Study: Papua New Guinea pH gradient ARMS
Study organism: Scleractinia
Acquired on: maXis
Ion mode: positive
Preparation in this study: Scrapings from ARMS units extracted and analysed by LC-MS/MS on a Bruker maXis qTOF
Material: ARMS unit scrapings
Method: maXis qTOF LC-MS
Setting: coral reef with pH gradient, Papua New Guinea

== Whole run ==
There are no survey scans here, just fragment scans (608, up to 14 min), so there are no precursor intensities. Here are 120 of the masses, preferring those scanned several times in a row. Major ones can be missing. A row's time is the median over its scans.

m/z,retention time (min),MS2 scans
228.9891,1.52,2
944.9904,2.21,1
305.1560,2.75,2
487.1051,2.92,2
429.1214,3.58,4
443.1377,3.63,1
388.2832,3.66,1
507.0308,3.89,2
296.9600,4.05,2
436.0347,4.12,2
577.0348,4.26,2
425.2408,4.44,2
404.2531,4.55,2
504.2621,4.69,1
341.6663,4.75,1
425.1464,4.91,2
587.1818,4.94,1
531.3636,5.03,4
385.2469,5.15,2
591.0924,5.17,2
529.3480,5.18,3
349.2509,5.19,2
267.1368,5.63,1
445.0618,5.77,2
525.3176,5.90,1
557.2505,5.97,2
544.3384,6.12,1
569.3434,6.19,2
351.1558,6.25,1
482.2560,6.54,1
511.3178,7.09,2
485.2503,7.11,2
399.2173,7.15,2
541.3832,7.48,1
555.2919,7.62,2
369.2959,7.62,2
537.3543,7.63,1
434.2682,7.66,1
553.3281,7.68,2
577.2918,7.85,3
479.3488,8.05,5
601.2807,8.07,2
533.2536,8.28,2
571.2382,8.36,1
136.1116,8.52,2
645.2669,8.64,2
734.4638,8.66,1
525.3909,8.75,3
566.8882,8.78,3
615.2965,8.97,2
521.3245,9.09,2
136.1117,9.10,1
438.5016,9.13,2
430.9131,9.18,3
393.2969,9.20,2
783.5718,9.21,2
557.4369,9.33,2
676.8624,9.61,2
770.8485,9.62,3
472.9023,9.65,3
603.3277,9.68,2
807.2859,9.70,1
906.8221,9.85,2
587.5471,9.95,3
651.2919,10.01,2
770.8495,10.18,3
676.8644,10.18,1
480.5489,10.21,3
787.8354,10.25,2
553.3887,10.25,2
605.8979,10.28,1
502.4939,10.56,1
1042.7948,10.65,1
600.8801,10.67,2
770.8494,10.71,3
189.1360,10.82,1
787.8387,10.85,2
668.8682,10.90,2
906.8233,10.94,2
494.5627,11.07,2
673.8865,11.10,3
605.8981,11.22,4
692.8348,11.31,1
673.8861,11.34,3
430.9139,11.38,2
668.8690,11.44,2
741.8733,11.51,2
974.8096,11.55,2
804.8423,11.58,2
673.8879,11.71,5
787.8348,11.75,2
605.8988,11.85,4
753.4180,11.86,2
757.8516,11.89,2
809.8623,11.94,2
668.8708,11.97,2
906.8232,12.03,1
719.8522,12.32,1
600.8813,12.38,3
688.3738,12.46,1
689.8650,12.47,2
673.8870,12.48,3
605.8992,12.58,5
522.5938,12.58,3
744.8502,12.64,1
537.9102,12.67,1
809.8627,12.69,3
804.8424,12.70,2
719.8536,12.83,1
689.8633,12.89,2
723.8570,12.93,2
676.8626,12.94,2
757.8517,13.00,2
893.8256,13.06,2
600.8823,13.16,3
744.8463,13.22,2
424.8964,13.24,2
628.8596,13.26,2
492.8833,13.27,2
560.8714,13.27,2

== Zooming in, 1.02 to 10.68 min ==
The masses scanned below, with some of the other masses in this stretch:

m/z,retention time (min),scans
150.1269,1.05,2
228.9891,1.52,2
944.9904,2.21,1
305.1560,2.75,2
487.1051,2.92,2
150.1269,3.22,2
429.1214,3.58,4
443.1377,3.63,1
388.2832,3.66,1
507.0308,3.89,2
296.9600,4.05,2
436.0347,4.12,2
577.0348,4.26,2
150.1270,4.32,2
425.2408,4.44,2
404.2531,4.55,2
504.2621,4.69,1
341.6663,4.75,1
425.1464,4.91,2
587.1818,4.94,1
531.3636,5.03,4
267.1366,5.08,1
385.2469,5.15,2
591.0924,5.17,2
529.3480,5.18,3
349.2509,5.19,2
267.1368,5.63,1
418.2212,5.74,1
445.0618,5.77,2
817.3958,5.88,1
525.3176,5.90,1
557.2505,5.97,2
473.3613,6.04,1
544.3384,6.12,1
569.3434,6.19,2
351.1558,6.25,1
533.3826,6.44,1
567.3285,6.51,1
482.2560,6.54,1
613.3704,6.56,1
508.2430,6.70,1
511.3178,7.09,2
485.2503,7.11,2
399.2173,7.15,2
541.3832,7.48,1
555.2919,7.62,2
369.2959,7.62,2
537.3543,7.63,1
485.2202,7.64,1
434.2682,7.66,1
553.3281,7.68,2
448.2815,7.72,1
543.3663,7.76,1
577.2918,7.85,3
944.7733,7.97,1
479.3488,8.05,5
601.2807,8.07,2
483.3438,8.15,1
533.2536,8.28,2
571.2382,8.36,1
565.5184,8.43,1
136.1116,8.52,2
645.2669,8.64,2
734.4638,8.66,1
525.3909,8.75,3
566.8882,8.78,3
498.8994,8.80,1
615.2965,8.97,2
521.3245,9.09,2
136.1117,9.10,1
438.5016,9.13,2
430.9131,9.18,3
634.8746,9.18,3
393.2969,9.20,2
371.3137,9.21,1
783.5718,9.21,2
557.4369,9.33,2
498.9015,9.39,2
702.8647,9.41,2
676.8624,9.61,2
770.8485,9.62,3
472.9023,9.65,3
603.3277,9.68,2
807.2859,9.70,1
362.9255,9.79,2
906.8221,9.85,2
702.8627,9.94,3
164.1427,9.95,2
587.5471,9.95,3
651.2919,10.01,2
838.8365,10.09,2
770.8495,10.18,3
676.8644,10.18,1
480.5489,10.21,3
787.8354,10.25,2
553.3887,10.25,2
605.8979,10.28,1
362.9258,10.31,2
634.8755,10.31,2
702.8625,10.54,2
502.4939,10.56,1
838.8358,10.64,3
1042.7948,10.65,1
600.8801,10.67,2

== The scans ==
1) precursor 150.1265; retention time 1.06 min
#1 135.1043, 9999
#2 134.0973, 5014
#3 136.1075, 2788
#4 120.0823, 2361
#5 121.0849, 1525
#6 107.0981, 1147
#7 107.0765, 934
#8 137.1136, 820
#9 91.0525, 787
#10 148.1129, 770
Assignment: Best ion formula, uncertain: C10H16N+. This scan alone may not settle the call.

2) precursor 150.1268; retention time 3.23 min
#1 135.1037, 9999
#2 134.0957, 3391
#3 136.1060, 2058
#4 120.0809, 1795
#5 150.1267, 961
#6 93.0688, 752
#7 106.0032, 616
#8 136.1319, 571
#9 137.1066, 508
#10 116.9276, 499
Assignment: Best ion formula, uncertain: C10H16N+. This scan alone may not settle the call.

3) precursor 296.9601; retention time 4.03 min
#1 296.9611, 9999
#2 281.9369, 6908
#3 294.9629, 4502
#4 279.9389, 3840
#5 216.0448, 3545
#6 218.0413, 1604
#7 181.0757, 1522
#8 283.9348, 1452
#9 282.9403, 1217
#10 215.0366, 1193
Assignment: Reads as inorganic or metal-containing ion.

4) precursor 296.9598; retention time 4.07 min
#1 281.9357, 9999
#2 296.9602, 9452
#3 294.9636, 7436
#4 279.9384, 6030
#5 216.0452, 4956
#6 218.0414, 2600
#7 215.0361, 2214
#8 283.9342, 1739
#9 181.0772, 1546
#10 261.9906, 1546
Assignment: Reads as inorganic or metal-containing ion. This scan alone may not settle the call.

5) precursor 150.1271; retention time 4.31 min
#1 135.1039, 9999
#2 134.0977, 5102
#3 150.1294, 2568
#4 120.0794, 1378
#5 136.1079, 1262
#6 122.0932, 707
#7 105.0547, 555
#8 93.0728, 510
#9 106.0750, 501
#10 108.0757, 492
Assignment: Best ion formula, uncertain: C10H16N+. This scan alone may not settle the call.

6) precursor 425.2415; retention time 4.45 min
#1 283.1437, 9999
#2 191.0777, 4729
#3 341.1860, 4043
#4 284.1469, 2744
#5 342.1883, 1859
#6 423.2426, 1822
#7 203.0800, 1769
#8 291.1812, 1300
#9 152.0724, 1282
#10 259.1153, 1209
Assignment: C25H33N2O4+; most likely C25H32N2O4 as [M+H]+. No structure assigned. This scan alone may not settle the call.

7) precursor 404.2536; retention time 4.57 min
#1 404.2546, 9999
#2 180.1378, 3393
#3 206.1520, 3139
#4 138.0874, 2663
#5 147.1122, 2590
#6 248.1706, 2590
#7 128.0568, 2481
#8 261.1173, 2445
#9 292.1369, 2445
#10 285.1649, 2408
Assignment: Best ion formula, uncertain: C22H34N3O4+. This scan alone may not settle the call.

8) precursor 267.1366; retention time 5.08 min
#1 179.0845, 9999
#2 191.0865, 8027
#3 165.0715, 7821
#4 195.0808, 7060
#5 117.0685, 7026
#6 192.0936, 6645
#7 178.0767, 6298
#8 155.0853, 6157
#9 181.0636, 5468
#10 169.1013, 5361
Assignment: Best ion formula, uncertain: C18H19O2+.

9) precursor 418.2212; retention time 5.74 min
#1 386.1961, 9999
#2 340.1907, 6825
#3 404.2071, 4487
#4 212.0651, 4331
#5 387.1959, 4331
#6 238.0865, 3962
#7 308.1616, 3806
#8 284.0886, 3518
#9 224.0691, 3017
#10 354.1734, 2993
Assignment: Peaks explained: 386.1961 C22H28NO5+, 340.1907 C21H26NO3+. Best ion formula, uncertain: C23H32NO6+.

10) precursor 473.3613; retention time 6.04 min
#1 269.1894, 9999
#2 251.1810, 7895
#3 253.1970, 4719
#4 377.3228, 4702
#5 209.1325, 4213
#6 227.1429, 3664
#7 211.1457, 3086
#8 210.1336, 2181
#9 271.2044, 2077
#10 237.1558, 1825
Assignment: Best ion formula, uncertain: C30H49O4+.
Candidates for C30H48O4 [M+H]+, with the chance of each: CC(=O)OC1CCC2(C)C3CCC4(C)C(CCC4C(C)C=CC(C)C(C)C)C3=CC(O)C2(O)C1: 0.14; not listed: 0.86

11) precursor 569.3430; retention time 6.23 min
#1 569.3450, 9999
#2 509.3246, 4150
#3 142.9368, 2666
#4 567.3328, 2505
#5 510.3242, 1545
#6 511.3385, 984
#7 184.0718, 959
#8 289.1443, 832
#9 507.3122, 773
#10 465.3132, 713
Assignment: Best ion formula, uncertain: C28H52NNaO7P+. The selected precursor is its M+1 isotope peak.

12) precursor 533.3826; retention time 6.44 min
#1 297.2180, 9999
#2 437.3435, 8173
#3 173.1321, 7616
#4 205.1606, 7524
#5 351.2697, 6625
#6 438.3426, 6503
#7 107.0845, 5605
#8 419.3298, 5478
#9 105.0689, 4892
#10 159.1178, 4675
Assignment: Fragments: 437.3435 C30H45O2+, 297.2180 C21H29O+. Best ion formula, uncertain: C32H53O6+.

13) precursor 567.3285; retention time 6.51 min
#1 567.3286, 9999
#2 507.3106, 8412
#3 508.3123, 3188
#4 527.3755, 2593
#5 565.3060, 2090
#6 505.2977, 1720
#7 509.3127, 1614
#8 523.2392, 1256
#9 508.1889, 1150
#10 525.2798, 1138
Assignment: Best ion formula, uncertain: C32H48NaO7+.

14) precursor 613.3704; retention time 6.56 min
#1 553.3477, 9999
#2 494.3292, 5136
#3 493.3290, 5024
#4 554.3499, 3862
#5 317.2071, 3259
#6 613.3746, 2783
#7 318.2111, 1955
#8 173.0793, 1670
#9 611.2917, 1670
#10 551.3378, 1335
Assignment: Best ion formula, uncertain: C34H54NaO8+.

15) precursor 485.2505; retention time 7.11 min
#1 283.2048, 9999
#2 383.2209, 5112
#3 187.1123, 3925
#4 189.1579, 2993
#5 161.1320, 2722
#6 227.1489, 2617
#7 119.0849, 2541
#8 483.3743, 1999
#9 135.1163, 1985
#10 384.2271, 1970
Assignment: Best ion formula, uncertain: C26H38NaO7+.

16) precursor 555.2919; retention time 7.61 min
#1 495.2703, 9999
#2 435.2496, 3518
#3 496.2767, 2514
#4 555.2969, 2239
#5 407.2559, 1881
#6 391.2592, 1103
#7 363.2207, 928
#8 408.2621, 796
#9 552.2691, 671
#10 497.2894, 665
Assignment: Best ion formula, uncertain: C30H44NaO8+.

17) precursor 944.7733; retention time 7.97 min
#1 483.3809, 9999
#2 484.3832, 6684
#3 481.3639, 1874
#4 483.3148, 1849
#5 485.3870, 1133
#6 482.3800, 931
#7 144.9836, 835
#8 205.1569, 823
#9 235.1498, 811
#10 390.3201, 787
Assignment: Fragments: 483.3809 C32H51O3+, 481.3639 C32H49O3+. Best ion formula, uncertain: C61H102NO6+.

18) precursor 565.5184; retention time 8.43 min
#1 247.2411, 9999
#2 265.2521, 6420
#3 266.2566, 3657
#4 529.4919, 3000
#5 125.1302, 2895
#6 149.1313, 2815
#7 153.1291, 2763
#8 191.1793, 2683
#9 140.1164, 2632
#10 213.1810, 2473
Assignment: Best ion formula, uncertain: C36H69O4+.

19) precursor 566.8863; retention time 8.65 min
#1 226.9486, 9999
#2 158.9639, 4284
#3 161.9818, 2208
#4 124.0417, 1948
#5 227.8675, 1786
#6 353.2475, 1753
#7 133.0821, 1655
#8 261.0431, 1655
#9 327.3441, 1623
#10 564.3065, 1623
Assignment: Reads as salt cluster ion. This scan alone may not settle the call.

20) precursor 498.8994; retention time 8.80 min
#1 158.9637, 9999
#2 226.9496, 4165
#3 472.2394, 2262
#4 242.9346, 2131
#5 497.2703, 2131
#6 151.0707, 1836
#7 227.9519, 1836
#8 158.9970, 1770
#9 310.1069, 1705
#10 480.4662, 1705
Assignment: Reads as salt cluster ion. This scan alone may not settle the call.

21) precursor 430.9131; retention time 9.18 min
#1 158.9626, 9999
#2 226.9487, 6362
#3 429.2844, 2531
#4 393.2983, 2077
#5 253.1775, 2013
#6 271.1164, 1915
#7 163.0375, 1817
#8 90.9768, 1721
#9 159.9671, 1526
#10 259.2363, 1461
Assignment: Reads as salt cluster ion. This scan alone may not settle the call.

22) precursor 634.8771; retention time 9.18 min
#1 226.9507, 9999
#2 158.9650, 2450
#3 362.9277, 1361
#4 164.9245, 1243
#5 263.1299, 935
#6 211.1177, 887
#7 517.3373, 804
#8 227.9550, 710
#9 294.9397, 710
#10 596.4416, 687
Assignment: Reads as salt cluster ion. This scan alone may not settle the call.

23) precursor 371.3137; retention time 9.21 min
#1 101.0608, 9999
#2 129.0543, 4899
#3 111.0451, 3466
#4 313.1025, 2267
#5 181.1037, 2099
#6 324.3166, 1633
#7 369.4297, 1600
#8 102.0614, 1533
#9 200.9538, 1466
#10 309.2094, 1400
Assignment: [M+H]+ of C22H42O4; best candidate, uncertain: Di(2-ethylhexyl) adipate, CCCCC(CC)COC(=O)CCCCC(=O)OCC(CC)CCCC.
Candidates for C22H42O4 [M+H]+, with the chance of each: Di(2-ethylhexyl) adipate, CCCCC(CC)COC(=O)CCCCC(=O)OCC(CC)CCCC: 0.51; Dioctyl adipate, CCCCCCCCOC(=O)CCCCC(=O)OCCCCCCCC: 0.10; not listed: 0.39

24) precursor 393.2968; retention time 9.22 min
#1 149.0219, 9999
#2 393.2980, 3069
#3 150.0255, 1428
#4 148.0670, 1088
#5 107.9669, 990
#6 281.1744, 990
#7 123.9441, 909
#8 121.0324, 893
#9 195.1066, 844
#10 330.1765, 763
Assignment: Comes out with scan 23, and together they fit one molecule, C22H42O4, as [M+H]+ there and [M+Na]+ here. The ion is then C22H42NaO4+.

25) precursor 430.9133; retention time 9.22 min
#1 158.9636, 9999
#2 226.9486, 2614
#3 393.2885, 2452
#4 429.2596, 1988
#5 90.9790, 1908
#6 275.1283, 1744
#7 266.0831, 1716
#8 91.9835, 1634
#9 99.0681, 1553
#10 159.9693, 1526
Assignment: Reads as salt cluster ion. This scan alone may not settle the call.

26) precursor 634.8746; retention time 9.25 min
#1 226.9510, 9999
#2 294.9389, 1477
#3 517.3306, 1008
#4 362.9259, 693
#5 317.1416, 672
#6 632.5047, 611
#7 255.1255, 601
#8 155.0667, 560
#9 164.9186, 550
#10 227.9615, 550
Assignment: Reads as salt cluster ion. This scan alone may not settle the call.

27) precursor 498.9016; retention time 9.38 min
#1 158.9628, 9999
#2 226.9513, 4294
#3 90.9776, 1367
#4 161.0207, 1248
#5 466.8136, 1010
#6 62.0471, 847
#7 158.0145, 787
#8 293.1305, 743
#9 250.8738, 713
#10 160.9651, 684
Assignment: Reads as salt cluster ion. This scan alone may not settle the call.

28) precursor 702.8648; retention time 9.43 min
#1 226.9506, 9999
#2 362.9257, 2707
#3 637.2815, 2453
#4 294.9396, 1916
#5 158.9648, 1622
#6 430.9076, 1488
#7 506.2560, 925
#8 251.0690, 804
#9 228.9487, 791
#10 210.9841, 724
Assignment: Reads as salt cluster ion. This scan alone may not settle the call.

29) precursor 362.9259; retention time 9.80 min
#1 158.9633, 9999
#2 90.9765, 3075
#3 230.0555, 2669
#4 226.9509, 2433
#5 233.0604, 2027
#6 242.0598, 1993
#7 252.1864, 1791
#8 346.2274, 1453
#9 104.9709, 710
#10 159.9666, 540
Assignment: Reads as salt cluster ion.

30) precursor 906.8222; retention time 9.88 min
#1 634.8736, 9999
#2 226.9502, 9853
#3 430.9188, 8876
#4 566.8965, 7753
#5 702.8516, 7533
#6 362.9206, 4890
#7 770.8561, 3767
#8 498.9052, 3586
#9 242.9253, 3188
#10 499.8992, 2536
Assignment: Reads as salt cluster ion. This scan alone may not settle the call.

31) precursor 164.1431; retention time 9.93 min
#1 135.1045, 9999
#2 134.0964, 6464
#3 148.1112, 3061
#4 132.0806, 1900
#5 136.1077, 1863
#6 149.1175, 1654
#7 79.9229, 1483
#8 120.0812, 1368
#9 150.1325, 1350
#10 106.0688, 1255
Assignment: C11H18N+; most likely C11H17N as [M+H]+. No structure assigned. This scan alone may not settle the call.

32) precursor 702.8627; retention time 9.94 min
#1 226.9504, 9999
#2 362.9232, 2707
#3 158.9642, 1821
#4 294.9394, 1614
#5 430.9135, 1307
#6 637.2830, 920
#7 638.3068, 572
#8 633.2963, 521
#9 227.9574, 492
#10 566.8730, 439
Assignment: Reads as salt cluster ion. This scan alone may not settle the call.

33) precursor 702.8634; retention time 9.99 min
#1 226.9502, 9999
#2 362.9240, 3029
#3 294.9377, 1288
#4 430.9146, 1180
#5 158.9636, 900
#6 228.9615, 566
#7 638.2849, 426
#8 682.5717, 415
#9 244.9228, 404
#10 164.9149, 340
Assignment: Reads as salt cluster ion. This scan alone may not settle the call.

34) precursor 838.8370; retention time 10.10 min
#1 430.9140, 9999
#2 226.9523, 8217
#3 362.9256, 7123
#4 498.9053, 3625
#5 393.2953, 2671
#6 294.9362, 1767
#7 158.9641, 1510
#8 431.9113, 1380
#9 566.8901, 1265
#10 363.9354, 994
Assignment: Reads as salt cluster ion. This scan alone may not settle the call.

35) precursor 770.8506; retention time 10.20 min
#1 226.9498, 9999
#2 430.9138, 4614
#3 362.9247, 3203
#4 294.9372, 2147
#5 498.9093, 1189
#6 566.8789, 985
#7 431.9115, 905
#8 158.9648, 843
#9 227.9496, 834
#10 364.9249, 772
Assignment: Reads as salt cluster ion.

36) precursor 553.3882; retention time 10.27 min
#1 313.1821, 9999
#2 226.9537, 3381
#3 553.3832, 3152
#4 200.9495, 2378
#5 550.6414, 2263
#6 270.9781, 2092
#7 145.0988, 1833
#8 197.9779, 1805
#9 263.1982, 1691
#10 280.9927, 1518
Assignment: Best ion formula, uncertain: C30H58NaO5S+. This scan alone may not settle the call.

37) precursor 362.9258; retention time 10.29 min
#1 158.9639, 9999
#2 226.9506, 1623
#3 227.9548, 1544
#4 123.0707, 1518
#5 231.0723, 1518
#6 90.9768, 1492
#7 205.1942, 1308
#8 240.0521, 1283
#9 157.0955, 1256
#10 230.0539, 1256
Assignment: Reads as salt cluster ion. This scan alone may not settle the call.

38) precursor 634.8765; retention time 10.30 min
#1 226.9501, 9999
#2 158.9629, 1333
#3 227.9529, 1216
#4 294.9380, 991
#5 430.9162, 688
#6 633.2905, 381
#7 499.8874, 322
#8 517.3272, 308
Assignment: Reads as salt cluster ion.

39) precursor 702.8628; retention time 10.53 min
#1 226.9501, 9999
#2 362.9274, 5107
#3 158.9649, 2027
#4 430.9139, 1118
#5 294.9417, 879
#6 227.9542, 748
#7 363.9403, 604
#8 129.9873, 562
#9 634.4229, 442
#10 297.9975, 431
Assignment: Reads as salt cluster ion. This scan alone may not settle the call.

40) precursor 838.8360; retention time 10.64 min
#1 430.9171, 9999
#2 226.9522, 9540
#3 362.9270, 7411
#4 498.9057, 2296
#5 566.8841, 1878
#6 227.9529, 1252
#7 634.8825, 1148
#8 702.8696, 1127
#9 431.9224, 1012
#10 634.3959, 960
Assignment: Reads as salt cluster ion.

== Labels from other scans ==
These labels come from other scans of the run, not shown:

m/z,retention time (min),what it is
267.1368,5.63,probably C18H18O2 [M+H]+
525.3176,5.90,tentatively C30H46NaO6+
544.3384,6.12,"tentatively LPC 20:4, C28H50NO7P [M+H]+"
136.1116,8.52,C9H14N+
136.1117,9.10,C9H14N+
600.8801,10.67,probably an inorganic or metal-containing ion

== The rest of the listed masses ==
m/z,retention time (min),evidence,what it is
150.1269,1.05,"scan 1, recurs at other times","tentatively C10H16N+ (perhaps background, or a peak's tail)"
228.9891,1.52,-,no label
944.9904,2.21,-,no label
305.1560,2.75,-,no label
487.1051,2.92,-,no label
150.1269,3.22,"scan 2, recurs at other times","tentatively C10H16N+ (perhaps background, or a peak's tail)"
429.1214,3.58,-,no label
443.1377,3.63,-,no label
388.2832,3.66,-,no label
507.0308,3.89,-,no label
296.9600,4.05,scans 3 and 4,probably an inorganic or metal-containing ion
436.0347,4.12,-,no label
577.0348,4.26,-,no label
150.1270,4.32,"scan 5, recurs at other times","tentatively C10H16N+ (perhaps background, or a peak's tail)"
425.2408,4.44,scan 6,probably C25H32N2O4 [M+H]+
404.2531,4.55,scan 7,tentatively C22H34N3O4+
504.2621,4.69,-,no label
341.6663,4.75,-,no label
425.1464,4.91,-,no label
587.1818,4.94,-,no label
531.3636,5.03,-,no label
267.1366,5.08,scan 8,tentatively C18H19O2+
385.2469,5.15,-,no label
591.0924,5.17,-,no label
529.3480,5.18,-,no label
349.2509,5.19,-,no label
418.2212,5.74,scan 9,tentatively C23H32NO6+
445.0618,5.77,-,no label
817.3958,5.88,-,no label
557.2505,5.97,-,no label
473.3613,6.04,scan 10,tentatively C30H49O4+
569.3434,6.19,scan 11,perhaps an isotope peak of C28H52NNaO7P+
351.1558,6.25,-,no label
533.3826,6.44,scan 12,tentatively C32H53O6+
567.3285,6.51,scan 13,tentatively C32H48NaO7+
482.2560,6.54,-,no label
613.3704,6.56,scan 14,tentatively C34H54NaO8+
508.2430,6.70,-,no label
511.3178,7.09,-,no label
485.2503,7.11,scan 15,tentatively C26H38NaO7+
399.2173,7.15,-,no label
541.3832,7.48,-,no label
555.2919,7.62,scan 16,tentatively C30H44NaO8+
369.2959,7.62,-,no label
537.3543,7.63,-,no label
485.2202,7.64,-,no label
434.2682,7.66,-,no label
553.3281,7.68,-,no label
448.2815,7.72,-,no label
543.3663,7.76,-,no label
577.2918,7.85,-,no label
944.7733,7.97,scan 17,tentatively C61H102NO6+
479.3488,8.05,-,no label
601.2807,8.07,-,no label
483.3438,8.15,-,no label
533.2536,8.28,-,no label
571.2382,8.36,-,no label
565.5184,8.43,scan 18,tentatively C36H69O4+
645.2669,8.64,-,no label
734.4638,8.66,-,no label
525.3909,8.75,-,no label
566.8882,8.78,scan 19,probably a salt cluster ion
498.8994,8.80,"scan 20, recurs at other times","probably a salt cluster ion (perhaps background, or a peak's tail)"
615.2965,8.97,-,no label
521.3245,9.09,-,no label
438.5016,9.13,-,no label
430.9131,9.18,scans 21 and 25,probably a salt cluster ion
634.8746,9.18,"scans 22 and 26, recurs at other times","probably a salt cluster ion (perhaps background, or a peak's tail)"
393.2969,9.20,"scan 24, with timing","probably [M+Na]+ of the molecule that gives 371.3137 (tentatively Di(2-ethylhexyl) adipate), usually a lab contaminant"
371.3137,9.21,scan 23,"tentatively Di(2-ethylhexyl) adipate, C22H42O4 [M+H]+, usually a lab contaminant"
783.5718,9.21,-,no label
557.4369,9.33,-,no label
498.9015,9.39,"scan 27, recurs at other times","probably a salt cluster ion (perhaps background, or a peak's tail)"
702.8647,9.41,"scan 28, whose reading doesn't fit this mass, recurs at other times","no label (perhaps background, or a peak's tail)"
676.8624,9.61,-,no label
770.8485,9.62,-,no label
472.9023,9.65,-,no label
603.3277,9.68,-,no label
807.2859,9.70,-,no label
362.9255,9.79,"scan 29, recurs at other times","probably a salt cluster ion (perhaps background, or a peak's tail)"
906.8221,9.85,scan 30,probably a salt cluster ion
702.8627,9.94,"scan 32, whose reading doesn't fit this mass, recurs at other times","no label (perhaps background, or a peak's tail)"
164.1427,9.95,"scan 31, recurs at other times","probably C11H17N [M+H]+ (perhaps background, or a peak's tail)"
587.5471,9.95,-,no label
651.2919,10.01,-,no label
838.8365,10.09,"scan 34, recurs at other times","probably a salt cluster ion (perhaps background, or a peak's tail)"
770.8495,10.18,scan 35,probably a salt cluster ion
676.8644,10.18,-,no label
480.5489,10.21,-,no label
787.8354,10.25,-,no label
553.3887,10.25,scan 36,tentatively C30H58NaO5S+
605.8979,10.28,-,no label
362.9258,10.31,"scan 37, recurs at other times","probably a salt cluster ion (perhaps background, or a peak's tail)"
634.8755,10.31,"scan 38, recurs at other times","probably a salt cluster ion (perhaps background, or a peak's tail)"
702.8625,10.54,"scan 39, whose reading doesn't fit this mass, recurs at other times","no label (perhaps background, or a peak's tail)"
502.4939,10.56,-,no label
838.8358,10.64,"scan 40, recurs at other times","probably a salt cluster ion (perhaps background, or a peak's tail)"
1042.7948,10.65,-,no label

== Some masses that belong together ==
- At 9.21 min, 2 masses probably come from one molecule, tentatively Di(2-ethylhexyl) adipate (C22H42O4), usually a lab contaminant: 371.3137 [M+H]+ and 393.2969 [M+Na]+.